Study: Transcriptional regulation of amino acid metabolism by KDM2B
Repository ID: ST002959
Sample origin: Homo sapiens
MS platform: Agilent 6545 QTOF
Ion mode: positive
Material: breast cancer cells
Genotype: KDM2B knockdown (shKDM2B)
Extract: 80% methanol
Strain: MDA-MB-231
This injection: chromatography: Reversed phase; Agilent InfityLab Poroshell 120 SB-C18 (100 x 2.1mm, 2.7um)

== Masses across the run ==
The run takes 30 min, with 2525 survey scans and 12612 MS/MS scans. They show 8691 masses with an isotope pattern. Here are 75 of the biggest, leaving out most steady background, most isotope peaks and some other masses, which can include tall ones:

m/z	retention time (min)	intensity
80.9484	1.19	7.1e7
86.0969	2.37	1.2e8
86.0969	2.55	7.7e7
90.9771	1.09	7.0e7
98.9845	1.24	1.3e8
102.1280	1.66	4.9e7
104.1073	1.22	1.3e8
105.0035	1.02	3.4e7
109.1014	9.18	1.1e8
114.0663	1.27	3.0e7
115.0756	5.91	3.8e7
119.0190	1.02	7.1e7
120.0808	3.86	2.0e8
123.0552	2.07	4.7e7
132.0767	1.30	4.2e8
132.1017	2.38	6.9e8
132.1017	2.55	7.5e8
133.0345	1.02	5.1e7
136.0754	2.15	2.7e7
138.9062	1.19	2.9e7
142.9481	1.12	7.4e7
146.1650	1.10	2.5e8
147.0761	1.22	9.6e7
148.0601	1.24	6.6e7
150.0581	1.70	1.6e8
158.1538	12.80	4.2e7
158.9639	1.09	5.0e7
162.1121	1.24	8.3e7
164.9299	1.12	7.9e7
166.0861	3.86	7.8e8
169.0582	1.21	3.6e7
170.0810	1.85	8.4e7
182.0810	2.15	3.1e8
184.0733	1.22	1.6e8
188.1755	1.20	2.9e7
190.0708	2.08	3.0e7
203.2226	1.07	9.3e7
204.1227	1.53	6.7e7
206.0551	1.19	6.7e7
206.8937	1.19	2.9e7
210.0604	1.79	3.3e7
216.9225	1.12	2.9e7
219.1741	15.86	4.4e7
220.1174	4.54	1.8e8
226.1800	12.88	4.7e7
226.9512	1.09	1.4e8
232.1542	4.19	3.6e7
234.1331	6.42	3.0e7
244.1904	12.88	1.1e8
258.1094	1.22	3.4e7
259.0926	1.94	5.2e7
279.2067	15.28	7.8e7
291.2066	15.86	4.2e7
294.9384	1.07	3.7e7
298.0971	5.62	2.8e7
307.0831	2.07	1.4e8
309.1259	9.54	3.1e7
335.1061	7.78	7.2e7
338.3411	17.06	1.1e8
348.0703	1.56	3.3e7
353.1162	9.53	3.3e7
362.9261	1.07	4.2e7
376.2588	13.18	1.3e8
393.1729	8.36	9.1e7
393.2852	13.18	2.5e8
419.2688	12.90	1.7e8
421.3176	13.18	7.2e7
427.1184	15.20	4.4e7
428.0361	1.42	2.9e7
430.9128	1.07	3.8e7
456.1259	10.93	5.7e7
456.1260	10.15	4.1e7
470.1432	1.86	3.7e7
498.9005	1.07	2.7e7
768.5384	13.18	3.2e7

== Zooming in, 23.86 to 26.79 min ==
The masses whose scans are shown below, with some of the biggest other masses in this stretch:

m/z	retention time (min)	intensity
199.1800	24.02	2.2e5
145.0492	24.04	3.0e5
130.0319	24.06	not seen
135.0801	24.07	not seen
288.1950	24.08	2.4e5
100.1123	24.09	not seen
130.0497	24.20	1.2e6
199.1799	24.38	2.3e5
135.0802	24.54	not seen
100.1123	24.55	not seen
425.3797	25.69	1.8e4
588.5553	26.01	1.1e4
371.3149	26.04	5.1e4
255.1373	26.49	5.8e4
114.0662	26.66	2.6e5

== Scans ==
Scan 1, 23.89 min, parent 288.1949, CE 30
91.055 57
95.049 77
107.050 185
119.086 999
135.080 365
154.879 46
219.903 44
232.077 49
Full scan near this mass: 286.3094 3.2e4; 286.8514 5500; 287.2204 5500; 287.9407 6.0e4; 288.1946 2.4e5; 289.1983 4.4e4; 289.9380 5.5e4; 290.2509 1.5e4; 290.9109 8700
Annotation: Ion C18H26NO2+, likely [M+NH4]+ of C18H22O2; structure open. Estimated probability 0.98. Class: Benzene and substituted derivatives.
Peak formulas, by exact mass: 91.055 C7H7+ | 95.049 C6H7O+ | 107.050 C7H7O+ | 119.086 C9H11+ | 135.080 C9H11O+
Candidates for C18H22O2 [M+NH4]+, with the chance of each: 0.10 Dicumyl peroxide, CC(C)(OOC(C)(C)c1ccccc1)c1ccccc1 | 0.90 something else

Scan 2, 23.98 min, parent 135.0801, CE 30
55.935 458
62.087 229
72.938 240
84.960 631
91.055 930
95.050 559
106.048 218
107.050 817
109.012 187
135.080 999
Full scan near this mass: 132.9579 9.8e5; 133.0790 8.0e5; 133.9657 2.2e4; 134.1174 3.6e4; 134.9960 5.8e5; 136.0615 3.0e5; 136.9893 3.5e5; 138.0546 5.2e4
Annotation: The ion is C9H11O+. Estimated probability 1.00.
Peak formulas, by exact mass: 91.055 C7H7+ (C2H4O lost) | 95.050 C6H7O+ (C3H4 lost) | 107.050 C7H7O+ (C2H4 lost) | 135.080 precursor

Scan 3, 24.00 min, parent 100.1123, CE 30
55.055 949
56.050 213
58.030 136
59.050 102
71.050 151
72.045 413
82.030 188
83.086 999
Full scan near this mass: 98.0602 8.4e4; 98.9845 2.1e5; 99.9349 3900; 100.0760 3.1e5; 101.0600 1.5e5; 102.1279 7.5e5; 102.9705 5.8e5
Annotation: Ion C6H14N+, likely [M+H]+ of C6H13N; structure open. Estimated probability 0.96.
Peak formulas, by exact mass: 55.055 C4H7+ (C2H7N lost) | 56.050 C3H6N+ (C3H8 lost) | 83.086 C6H11+ (NH3 lost)
Candidates for C6H13N [M+H]+, with the chance of each: 0.43 Cyclohexylamine, NC1CCCCC1 | 0.57 something else

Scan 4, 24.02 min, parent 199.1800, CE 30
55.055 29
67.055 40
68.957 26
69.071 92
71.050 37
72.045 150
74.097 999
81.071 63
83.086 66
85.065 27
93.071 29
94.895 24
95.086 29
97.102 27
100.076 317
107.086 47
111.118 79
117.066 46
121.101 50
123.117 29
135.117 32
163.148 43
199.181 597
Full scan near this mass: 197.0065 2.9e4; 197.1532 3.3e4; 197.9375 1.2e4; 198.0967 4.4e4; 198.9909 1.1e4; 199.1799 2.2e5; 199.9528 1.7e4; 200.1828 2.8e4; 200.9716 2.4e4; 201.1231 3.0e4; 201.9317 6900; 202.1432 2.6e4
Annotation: Ion C11H23N2O+, likely [M+H]+ of C11H22N2O; structure open. Estimated probability 0.97.
Peak formulas, by exact mass: 69.071 C5H9+ | 72.045 C3H6NO+ | 74.097 C4H12N+ | 81.071 C6H9+ | 83.086 C6H11+ | 100.076 C5H10NO+ (C6H13N lost) | 107.086 C8H11+ | 111.118 C8H15+ (C3H8N2O lost) | 121.101 C9H13+ | 199.181 precursor
Candidates for C11H22N2O [M+H]+, with the chance of each: 0.27 3-cyclohexyl-1,1-diethylurea, CCN(CC)C(=O)NC1CCCCC1 | 0.73 something else

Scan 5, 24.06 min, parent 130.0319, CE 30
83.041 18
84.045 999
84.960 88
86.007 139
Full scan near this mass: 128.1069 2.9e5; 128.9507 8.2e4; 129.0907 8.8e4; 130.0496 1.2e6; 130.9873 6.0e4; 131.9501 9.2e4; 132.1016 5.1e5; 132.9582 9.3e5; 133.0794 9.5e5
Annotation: The ion is C5H8NOS+. Estimated probability 1.00.
Peak formulas, by exact mass: 84.045 C4H6NO+ (CH2S lost) | 86.007 C3H4NS+ (C2H4O lost)

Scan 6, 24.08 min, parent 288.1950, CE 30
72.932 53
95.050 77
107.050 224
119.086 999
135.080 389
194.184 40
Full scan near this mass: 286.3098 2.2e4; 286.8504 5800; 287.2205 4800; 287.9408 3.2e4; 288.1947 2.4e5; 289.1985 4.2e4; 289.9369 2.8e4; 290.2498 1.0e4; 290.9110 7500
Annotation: Ion C18H26NO2+, likely [M+NH4]+ of C18H22O2; structure open. Estimated probability 0.98.
Peak formulas, by exact mass: 95.050 C6H7O+ | 107.050 C7H7O+ | 119.086 C9H11+ | 135.080 C9H11O+
Candidates for C18H22O2 [M+NH4]+, with the chance of each: 0.10 Dicumyl peroxide, CC(C)(OOC(C)(C)c1ccccc1)c1ccccc1 | 0.90 something else

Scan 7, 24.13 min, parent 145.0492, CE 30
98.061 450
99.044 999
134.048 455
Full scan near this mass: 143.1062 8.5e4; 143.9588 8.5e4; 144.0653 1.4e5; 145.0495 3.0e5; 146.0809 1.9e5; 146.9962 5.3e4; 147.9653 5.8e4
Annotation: The ion is C6H9O4+. May be an in-source fragment. Estimated probability 1.00.
Peak formulas, by exact mass: 99.044 C5H7O2+ (CH2O2 lost)

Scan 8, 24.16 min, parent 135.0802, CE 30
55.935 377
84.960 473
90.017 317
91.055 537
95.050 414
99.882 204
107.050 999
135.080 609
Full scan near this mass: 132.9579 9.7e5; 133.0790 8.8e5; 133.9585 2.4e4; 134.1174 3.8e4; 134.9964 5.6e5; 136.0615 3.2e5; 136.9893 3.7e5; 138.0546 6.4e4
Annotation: The ion is C9H11O+. Estimated probability 1.00.
Peak formulas, by exact mass: 91.055 C7H7+ (C2H4O lost) | 95.050 C6H7O+ (C3H4 lost) | 107.050 C7H7O+ (C2H4 lost) | 135.080 precursor

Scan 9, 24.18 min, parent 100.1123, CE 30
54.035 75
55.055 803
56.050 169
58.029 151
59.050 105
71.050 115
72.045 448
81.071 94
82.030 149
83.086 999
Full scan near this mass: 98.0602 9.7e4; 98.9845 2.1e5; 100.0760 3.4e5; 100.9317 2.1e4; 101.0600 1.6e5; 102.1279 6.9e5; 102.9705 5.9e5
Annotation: Ion C6H14N+, likely [M+H]+ of C6H13N; structure open. Estimated probability 0.95.
Peak formulas, by exact mass: 55.055 C4H7+ (C2H7N lost) | 56.050 C3H6N+ (C3H8 lost) | 83.086 C6H11+ (NH3 lost)
Candidates for C6H13N [M+H]+, with the chance of each: 0.43 Cyclohexylamine, NC1CCCCC1 | 0.57 something else

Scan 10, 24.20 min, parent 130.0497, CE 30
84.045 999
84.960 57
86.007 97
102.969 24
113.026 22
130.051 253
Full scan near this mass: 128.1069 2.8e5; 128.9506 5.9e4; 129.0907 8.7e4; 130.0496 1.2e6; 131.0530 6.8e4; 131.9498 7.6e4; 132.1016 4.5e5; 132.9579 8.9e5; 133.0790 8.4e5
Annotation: The ion is C5H8NO3+. Estimated probability 0.99.
Peak formulas, by exact mass: 84.045 C4H6NO+ (CH2O2 lost) | 130.051 precursor

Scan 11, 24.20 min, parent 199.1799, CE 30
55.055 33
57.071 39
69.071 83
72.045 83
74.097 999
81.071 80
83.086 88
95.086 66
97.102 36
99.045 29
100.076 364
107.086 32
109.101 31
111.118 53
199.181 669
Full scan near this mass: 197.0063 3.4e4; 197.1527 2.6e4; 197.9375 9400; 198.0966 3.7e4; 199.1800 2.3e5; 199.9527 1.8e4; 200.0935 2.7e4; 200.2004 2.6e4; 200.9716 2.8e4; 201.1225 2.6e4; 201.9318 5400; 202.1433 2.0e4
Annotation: Ion C11H23N2O+, likely [M+H]+ of C11H22N2O; structure open. Estimated probability 0.96.
Peak formulas, by exact mass: 69.071 C5H9+ | 72.045 C3H6NO+ | 74.097 C4H12N+ | 81.071 C6H9+ | 83.086 C6H11+ | 95.086 C7H11+ | 100.076 C5H10NO+ (C6H13N lost) | 111.118 C8H15+ (C3H8N2O lost) | 199.181 precursor
Candidates for C11H22N2O [M+H]+, with the chance of each: 0.26 3-cyclohexyl-1,1-diethylurea, CCN(CC)C(=O)NC1CCCCC1 | 0.74 something else

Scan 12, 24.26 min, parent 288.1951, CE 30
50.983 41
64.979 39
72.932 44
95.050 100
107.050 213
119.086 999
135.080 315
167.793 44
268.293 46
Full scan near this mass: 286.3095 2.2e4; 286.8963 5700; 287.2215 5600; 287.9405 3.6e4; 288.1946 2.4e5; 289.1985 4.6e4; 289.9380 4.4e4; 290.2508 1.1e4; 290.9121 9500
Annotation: Ion C18H26NO2+, likely [M+NH4]+ of C18H22O2; structure open. Estimated probability 0.97. Class: Benzene and substituted derivatives.
Peak formulas, by exact mass: 95.050 C6H7O+ | 107.050 C7H7O+ | 119.086 C9H11+
Candidates for C18H22O2 [M+NH4]+, with the chance of each: 0.10 Dicumyl peroxide, CC(C)(OOC(C)(C)c1ccccc1)c1ccccc1 | 0.90 something else

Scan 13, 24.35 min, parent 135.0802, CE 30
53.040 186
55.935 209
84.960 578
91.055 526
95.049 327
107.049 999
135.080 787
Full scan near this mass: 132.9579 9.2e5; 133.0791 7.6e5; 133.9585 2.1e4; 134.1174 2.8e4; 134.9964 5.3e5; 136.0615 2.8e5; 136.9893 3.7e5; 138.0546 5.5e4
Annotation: The ion is C9H11O+. Estimated probability 1.00.
Peak formulas, by exact mass: 53.040 C4H5+ (C5H6O lost) | 91.055 C7H7+ (C2H4O lost) | 95.049 C6H7O+ (C3H4 lost) | 107.049 C7H7O+ (C2H4 lost) | 135.080 precursor

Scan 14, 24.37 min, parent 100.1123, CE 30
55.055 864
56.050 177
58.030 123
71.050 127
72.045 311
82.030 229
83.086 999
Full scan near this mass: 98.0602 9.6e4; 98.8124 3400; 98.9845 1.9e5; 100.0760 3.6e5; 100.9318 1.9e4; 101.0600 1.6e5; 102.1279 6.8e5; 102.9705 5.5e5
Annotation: Ion C6H14N+, likely [M+H]+ of C6H13N; structure open. Estimated probability 0.96.
Peak formulas, by exact mass: 55.055 C4H7+ (C2H7N lost) | 56.050 C3H6N+ (C3H8 lost) | 83.086 C6H11+ (NH3 lost)
Candidates for C6H13N [M+H]+, with the chance of each: 0.43 Cyclohexylamine, NC1CCCCC1 | 0.57 something else

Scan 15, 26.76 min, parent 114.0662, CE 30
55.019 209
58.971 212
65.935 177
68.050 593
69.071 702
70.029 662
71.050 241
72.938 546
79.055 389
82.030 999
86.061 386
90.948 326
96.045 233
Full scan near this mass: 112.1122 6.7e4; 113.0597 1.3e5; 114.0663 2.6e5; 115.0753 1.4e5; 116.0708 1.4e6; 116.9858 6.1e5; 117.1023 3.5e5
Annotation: Best ion formula, uncertain: C4H8N3O+. The call may need more than this one scan.

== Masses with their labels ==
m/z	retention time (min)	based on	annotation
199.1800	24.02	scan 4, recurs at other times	probably C11H22N2O [M+H]+ (perhaps background, or a peak's tail)
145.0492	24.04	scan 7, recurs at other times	C6H9O4+ (perhaps background, or a peak's tail)
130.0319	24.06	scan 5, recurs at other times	C5H8NOS+ (not in the survey scan, so doubtful) (perhaps background, or a peak's tail)
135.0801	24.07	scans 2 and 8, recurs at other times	C9H11O+ (not in the survey scan, so doubtful) (perhaps background, or a peak's tail)
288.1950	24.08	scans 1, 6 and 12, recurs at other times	probably C18H22O2 [M+NH4]+ (perhaps background, or a peak's tail)
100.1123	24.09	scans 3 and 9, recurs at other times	probably C6H13N [M+H]+ (not in the survey scan, so doubtful) (perhaps background, or a peak's tail)
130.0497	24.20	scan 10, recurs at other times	C5H8NO3+ (perhaps background, or a peak's tail)
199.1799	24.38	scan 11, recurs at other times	probably C11H22N2O [M+H]+ (perhaps background, or a peak's tail)
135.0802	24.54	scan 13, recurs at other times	C9H11O+ (not in the survey scan, so doubtful) (perhaps background, or a peak's tail)
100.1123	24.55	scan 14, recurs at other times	probably C6H13N [M+H]+ (not in the survey scan, so doubtful) (perhaps background, or a peak's tail)
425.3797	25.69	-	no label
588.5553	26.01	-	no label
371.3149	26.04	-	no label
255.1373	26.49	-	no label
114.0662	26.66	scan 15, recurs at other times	tentatively C4H8N3O+ (perhaps background, or a peak's tail)